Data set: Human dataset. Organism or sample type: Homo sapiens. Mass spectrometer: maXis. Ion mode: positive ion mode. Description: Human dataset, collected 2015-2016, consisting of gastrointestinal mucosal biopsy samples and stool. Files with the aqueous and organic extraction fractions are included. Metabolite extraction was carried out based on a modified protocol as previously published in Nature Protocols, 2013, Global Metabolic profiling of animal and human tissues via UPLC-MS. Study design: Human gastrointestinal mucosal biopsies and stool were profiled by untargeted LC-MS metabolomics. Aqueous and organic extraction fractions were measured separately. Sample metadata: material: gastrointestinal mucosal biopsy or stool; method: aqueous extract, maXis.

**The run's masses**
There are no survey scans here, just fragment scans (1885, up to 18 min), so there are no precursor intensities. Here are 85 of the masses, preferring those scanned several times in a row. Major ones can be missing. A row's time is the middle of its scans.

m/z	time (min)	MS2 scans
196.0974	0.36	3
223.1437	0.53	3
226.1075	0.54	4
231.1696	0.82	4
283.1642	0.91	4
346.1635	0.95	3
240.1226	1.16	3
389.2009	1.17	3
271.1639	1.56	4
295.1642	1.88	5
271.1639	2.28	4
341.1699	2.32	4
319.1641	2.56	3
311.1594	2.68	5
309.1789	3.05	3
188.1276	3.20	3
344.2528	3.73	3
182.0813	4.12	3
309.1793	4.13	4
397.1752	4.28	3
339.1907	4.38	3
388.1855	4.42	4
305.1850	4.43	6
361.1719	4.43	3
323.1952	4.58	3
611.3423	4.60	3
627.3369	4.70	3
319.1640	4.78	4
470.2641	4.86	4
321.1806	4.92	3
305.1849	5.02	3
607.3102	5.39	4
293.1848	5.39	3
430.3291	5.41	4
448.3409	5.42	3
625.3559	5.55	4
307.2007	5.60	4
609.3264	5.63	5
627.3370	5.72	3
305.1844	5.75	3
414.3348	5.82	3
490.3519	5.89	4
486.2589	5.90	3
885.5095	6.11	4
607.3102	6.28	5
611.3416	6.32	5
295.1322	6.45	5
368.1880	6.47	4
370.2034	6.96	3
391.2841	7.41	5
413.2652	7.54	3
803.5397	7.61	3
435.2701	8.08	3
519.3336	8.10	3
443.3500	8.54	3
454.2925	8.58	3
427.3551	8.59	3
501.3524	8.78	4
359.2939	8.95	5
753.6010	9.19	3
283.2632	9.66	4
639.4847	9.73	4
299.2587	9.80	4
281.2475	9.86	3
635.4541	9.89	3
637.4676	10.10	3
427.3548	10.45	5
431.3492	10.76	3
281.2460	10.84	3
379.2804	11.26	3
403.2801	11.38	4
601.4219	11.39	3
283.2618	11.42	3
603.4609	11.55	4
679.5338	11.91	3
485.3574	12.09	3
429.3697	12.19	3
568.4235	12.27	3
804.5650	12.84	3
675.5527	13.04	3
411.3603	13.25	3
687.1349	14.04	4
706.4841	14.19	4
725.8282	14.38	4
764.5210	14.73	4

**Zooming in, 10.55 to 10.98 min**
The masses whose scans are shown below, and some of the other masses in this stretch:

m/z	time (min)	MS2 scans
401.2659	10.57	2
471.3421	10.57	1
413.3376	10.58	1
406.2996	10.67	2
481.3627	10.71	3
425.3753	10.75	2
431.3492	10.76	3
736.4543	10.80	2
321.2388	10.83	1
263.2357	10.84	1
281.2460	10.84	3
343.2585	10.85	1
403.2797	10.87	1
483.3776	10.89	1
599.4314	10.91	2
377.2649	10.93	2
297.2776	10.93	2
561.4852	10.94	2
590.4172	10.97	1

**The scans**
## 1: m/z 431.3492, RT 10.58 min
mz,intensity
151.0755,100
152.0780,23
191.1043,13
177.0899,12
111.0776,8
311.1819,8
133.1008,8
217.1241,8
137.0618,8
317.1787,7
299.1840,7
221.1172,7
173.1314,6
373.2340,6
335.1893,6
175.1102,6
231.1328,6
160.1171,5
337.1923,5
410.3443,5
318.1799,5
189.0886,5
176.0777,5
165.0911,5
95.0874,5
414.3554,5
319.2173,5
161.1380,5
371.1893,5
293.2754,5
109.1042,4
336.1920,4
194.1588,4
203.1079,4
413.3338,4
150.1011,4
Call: Ion formula probably C28H47O3+.
Assigned peaks:
221.1172 = C13H17O3+
203.1079 = C13H15O2+
177.0899 = C11H13O2+
173.1314 = C13H17+
165.0911 = C10H13O2+
151.0755 = C9H11O2+
133.1008 = C10H13+

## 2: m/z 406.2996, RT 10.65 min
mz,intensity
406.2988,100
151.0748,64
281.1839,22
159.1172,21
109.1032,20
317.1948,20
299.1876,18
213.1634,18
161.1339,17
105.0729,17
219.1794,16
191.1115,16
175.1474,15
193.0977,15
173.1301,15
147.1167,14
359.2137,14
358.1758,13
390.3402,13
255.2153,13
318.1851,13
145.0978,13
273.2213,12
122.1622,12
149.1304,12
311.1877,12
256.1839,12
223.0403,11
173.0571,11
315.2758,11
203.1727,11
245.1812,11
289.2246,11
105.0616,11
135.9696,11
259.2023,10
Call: By mass alone: 159.1172 C12H15+, 147.1167 C11H15+.

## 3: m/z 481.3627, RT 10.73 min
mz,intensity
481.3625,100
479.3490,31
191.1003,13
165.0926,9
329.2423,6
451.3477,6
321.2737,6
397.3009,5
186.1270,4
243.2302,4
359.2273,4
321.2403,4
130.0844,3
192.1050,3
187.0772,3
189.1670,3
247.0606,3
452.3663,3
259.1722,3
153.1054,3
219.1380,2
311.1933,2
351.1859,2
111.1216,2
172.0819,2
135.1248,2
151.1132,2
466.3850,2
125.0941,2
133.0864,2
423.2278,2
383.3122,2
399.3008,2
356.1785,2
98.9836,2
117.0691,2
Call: By mass alone: 133.0864 C6H13O3+, 117.0691 C9H9+.

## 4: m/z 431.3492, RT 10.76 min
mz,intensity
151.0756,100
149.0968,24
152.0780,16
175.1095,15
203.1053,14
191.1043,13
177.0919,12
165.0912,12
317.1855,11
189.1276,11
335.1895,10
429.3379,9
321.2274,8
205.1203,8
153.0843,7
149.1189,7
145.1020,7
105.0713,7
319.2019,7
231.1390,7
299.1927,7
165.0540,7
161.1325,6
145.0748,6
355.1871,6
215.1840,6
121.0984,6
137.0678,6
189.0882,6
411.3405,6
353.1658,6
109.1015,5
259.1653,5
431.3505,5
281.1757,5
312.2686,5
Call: Ion formula probably C28H47O3+.
Assigned peaks:
431.3505 = C28H47O3+ precursor
231.1390 = C15H19O2+
189.1276 = C13H17O+
177.0919 = C11H13O2+
165.0912 = C10H13O2+
165.0540 = C9H9O3+
161.1325 = C12H17+
151.0756 = C9H11O2+
149.0968 = C10H13O+
145.1020 = C11H13+
109.1015 = C8H13+

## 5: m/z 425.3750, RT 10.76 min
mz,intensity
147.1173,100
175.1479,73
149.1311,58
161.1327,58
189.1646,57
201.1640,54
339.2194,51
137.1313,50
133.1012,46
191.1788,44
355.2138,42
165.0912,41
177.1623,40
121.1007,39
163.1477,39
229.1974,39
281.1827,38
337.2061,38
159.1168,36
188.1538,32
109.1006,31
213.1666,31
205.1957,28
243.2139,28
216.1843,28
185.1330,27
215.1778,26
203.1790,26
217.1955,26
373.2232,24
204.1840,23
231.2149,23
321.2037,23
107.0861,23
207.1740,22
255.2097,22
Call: Composition C30H49O+; not identified further.
Chance of each structure:
Lupenone, C=C(C)C1CCC2(C)CCC3(C)C(CCC4C5(C)CCC(=O)C(C)(C)C5CCC43C)C12 as [M+H]+, p=0.16
Protopanaxadiol, CC(C)=CCCC(C)(O)C1CCC2(C)C1C(O)CC1C3(C)CCC(O)C(C)(C)C3CCC12C as [M+H-2H2O]+, p=0.07
Betulin, C=C(C)C1CCC2(CO)CCC3(C)C(CCC4C5(C)CCC(O)C(C)(C)C5CCC43C)C12 as [M+H-H2O]+, p=0.05
3-epi-glochidiol, C=C(C)C1CCC2(C)CCC3(C)C(CCC4C5(C)C(O)CC(O)C(C)(C)C5CCC43C)C12 as [M+H-H2O]+, p=0.05
other, p=0.67
Assigned peaks:
255.2097 = C19H27+ (C11H22O lost)
217.1955 = C16H25+
207.1740 = C14H23O+
205.1957 = C15H25+
203.1790 = C15H23+
201.1640 = C15H21+
191.1788 = C14H23+
189.1646 = C14H21+
185.1330 = C14H17+
175.1479 = C13H19+
163.1477 = C12H19+
161.1327 = C12H17+
159.1168 = C12H15+
147.1173 = C11H15+
133.1012 = C10H13+
121.1007 = C9H13+
109.1006 = C8H13+
107.0861 = C8H11+

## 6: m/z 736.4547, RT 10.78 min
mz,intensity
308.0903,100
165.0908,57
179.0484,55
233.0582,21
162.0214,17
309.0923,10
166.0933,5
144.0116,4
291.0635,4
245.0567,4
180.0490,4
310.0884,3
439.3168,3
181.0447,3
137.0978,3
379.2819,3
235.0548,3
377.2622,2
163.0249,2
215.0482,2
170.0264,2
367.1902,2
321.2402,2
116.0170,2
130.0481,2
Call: Ion C39H66N3O8S+, likely [M+H]+ of C39H65N3O8S; structure open.
Assigned peaks:
165.0908 = C10H13O2+
162.0214 = C5H8NO3S+
144.0116 = C5H6NO2S+

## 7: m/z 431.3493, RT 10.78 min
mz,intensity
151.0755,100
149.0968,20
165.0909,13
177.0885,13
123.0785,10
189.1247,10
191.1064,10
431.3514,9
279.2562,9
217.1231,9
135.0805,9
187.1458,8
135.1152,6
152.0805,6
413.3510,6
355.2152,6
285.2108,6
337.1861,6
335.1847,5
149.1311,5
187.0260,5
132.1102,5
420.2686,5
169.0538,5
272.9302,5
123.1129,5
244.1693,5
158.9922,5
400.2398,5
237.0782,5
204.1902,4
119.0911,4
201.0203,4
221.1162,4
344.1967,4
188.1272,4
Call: Ion formula probably C28H47O3+.
Assigned peaks:
431.3514 = C28H47O3+ precursor
221.1162 = C13H17O3+
217.1231 = C14H17O2+
191.1064 = C12H15O2+
165.0909 = C10H13O2+
151.0755 = C9H11O2+
149.0968 = C10H13O+
135.0805 = C9H11O+

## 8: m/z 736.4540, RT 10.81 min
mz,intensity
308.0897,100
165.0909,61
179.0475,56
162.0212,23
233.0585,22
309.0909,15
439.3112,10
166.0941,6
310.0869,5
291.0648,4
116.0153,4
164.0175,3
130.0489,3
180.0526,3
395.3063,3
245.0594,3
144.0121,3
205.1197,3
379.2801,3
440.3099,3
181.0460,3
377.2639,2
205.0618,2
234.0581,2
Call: Ion C39H66N3O8S+, likely [M+H]+ of C39H65N3O8S; structure open.
Assigned peaks:
165.0909 = C10H13O2+

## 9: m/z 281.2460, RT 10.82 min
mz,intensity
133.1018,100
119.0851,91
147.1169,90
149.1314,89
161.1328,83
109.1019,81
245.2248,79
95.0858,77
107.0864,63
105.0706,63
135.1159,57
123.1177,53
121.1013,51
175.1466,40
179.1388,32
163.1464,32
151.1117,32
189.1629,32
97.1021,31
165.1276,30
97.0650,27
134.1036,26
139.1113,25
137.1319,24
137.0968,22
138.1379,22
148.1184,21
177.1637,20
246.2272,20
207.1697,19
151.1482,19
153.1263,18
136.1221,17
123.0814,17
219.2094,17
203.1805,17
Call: Composition C18H33O2+; not identified further. This scan alone may not settle the call.
Assigned peaks:
219.2094 = C16H27+ (C2H6O2 lost)
203.1805 = C15H23+
177.1637 = C13H21+ (C5H12O2 lost)
165.1276 = C11H17O+ (C7H16O lost)
151.1482 = C11H19+ (C7H14O2 lost)
151.1117 = C10H15O+ (C8H18O lost)
147.1169 = C11H15+
139.1113 = C9H15O+ (C9H18O lost)
137.1319 = C10H17+ (C8H16O2 lost)
137.0968 = C9H13O+ (C9H20O lost)
135.1159 = C10H15+ (C8H18O2 lost)
133.1018 = C10H13+
123.1177 = C9H15+ (C9H18O2 lost)
123.0814 = C8H11O+ (C10H22O lost)
121.1013 = C9H13+ (C9H20O2 lost)
119.0851 = C9H11+
109.1019 = C8H13+ (C10H20O2 lost)
107.0864 = C8H11+ (C10H22O2 lost)
105.0706 = C8H9+
97.1021 = C7H13+ (C11H20O2 lost)
97.0650 = C6H9O+ (C12H24O lost)
95.0858 = C7H11+ (C11H22O2 lost)

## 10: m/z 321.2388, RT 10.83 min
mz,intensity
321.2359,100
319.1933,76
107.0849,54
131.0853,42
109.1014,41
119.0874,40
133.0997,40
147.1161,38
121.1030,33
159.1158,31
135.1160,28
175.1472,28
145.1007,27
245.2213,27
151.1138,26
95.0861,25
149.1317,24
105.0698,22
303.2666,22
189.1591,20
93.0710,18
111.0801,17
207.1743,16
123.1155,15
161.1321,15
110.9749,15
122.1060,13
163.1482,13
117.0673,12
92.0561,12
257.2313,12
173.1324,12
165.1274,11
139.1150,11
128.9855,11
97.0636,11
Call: By mass alone: 109.1014 C8H13+, 107.0849 C8H11+, 105.0698 C8H9+, 95.0861 C7H11+.

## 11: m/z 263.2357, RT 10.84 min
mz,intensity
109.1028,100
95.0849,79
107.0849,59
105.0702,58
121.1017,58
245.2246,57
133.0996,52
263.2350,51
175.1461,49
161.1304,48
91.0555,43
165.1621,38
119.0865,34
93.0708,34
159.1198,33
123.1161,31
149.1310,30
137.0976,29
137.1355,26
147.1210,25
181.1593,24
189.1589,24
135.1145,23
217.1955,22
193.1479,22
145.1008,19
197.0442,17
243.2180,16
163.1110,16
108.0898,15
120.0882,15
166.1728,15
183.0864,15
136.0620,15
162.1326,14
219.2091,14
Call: Composition C18H31O+; not identified further. This scan alone may not settle the call.

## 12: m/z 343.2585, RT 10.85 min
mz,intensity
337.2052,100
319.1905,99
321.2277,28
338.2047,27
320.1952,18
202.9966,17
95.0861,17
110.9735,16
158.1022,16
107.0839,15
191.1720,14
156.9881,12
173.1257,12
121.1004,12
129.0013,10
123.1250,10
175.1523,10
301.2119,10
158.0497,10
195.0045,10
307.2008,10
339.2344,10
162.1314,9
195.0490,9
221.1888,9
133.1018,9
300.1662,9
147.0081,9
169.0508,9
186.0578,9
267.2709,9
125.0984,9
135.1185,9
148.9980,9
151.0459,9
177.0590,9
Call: By mass alone: 133.1018 C10H13+, 95.0861 C7H11+.

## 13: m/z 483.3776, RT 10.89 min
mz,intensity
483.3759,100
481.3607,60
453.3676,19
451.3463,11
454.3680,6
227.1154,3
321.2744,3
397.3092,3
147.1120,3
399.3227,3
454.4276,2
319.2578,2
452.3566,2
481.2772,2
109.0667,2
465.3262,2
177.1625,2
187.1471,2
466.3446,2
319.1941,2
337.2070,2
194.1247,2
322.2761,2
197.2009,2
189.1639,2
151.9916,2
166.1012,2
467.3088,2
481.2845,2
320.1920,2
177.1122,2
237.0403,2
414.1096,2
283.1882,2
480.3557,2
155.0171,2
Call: Mass differences fit CH2O to 453.3676. Tentative formulas, best first: C27H51N2O5+ 0.33.

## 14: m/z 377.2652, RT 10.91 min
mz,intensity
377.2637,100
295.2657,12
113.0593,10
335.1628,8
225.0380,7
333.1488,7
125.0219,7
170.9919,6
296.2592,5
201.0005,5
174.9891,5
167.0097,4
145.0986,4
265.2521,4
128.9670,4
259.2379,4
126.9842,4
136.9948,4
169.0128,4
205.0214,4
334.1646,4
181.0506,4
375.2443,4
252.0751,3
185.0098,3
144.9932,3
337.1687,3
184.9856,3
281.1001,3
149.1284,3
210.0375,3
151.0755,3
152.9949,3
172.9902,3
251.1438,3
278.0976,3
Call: By mass alone: 149.1284 C6H17N2O2+.

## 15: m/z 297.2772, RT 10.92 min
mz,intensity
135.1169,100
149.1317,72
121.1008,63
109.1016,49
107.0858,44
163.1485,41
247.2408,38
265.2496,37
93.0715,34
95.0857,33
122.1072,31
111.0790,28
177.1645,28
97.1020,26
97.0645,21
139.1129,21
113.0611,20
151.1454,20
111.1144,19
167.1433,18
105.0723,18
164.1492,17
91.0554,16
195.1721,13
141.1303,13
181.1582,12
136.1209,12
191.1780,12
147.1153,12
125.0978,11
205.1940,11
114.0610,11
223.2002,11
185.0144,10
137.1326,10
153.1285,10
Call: Probably FA 18:1 methyl ester, C19H36O2, as [M+H]+.
Assigned peaks:
247.2408 = C18H31+
181.1582 = C12H21O+ (C7H16O lost)
167.1433 = C11H19O+ (C8H18O lost)
163.1485 = C12H19+
149.1317 = C11H17+
137.1326 = C10H17+ (C9H20O2 lost)
135.1169 = C10H15+
121.1008 = C9H13+
109.1016 = C8H13+ (C11H24O2 lost)
107.0858 = C8H11+
97.1020 = C7H13+
97.0645 = C6H9O+
95.0857 = C7H11+

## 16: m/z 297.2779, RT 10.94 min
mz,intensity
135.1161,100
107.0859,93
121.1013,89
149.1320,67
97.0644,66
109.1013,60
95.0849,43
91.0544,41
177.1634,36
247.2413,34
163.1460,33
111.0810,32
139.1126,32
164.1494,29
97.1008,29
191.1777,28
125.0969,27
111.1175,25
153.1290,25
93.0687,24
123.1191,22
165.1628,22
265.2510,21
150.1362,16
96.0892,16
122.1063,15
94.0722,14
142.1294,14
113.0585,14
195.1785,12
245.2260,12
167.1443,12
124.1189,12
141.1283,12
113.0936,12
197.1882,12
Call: Ion C19H37O2+, likely [M+H]+ of C19H36O2; structure open. Likely class: Fatty Acyls.
Assigned peaks:
265.2510 = C18H33O+ (CH4O lost)
247.2413 = C18H31+
245.2260 = C18H29+
165.1628 = C12H21+ (C7H16O2 lost)
149.1320 = C11H17+
141.1283 = C9H17O+ (C10H20O lost)
139.1126 = C9H15O+ (C10H22O lost)
135.1161 = C10H15+
125.0969 = C8H13O+ (C11H24O lost)
121.1013 = C9H13+
111.1175 = C8H15+ (C11H22O2 lost)
111.0810 = C7H11O+ (C12H26O lost)
109.1013 = C8H13+ (C11H24O2 lost)
107.0859 = C8H11+
97.1008 = C7H13+
97.0644 = C6H9O+
95.0849 = C7H11+
91.0544 = C7H7+

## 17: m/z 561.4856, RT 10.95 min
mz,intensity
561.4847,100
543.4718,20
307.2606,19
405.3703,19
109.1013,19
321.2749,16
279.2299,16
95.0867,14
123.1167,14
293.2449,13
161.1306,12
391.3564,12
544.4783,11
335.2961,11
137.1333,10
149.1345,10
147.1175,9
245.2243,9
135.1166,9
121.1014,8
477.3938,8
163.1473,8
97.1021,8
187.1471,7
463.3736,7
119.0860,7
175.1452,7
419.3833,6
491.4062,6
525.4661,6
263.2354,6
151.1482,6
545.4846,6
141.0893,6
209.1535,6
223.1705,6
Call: Composition C36H65O4+; not identified further. This scan alone may not settle the call.
Assigned peaks:
561.4847 = C36H65O4+ precursor
525.4661 = C36H61O2+ (2 H2O lost)
477.3938 = C30H53O4+ (C6H12 lost)
405.3703 = C27H49O2+ (C9H16O2 lost)
391.3564 = C26H47O2+ (C10H18O2 lost)
335.2961 = C22H39O2+
263.2354 = C18H31O+
223.1705 = C14H23O2+
209.1535 = C13H21O2+
187.1471 = C14H19+
163.1473 = C12H19+
151.1482 = C11H19+
147.1175 = C11H15+
137.1333 = C10H17+
135.1166 = C10H15+
123.1167 = C9H15+
121.1014 = C9H13+
119.0860 = C9H11+
109.1013 = C8H13+
97.1021 = C7H13+

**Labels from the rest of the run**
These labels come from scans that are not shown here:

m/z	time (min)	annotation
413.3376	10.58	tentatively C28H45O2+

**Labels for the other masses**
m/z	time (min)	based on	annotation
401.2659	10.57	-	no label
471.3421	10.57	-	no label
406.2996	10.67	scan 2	no label
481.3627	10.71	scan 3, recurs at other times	no label (perhaps background, or a peak's tail)
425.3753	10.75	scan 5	C30H49O+
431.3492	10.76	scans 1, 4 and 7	tentatively C28H47O3+
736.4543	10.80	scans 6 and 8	probably C39H65N3O8S [M+H]+
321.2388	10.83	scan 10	no label
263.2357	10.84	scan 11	probably C18H31O+
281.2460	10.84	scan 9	probably C18H33O2+
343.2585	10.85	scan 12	no label
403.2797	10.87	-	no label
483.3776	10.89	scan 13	no label
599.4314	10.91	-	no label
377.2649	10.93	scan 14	no label
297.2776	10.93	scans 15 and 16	likely FA 18:1 methyl ester, C19H36O2 [M+H]+
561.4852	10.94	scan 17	probably C36H65O4+
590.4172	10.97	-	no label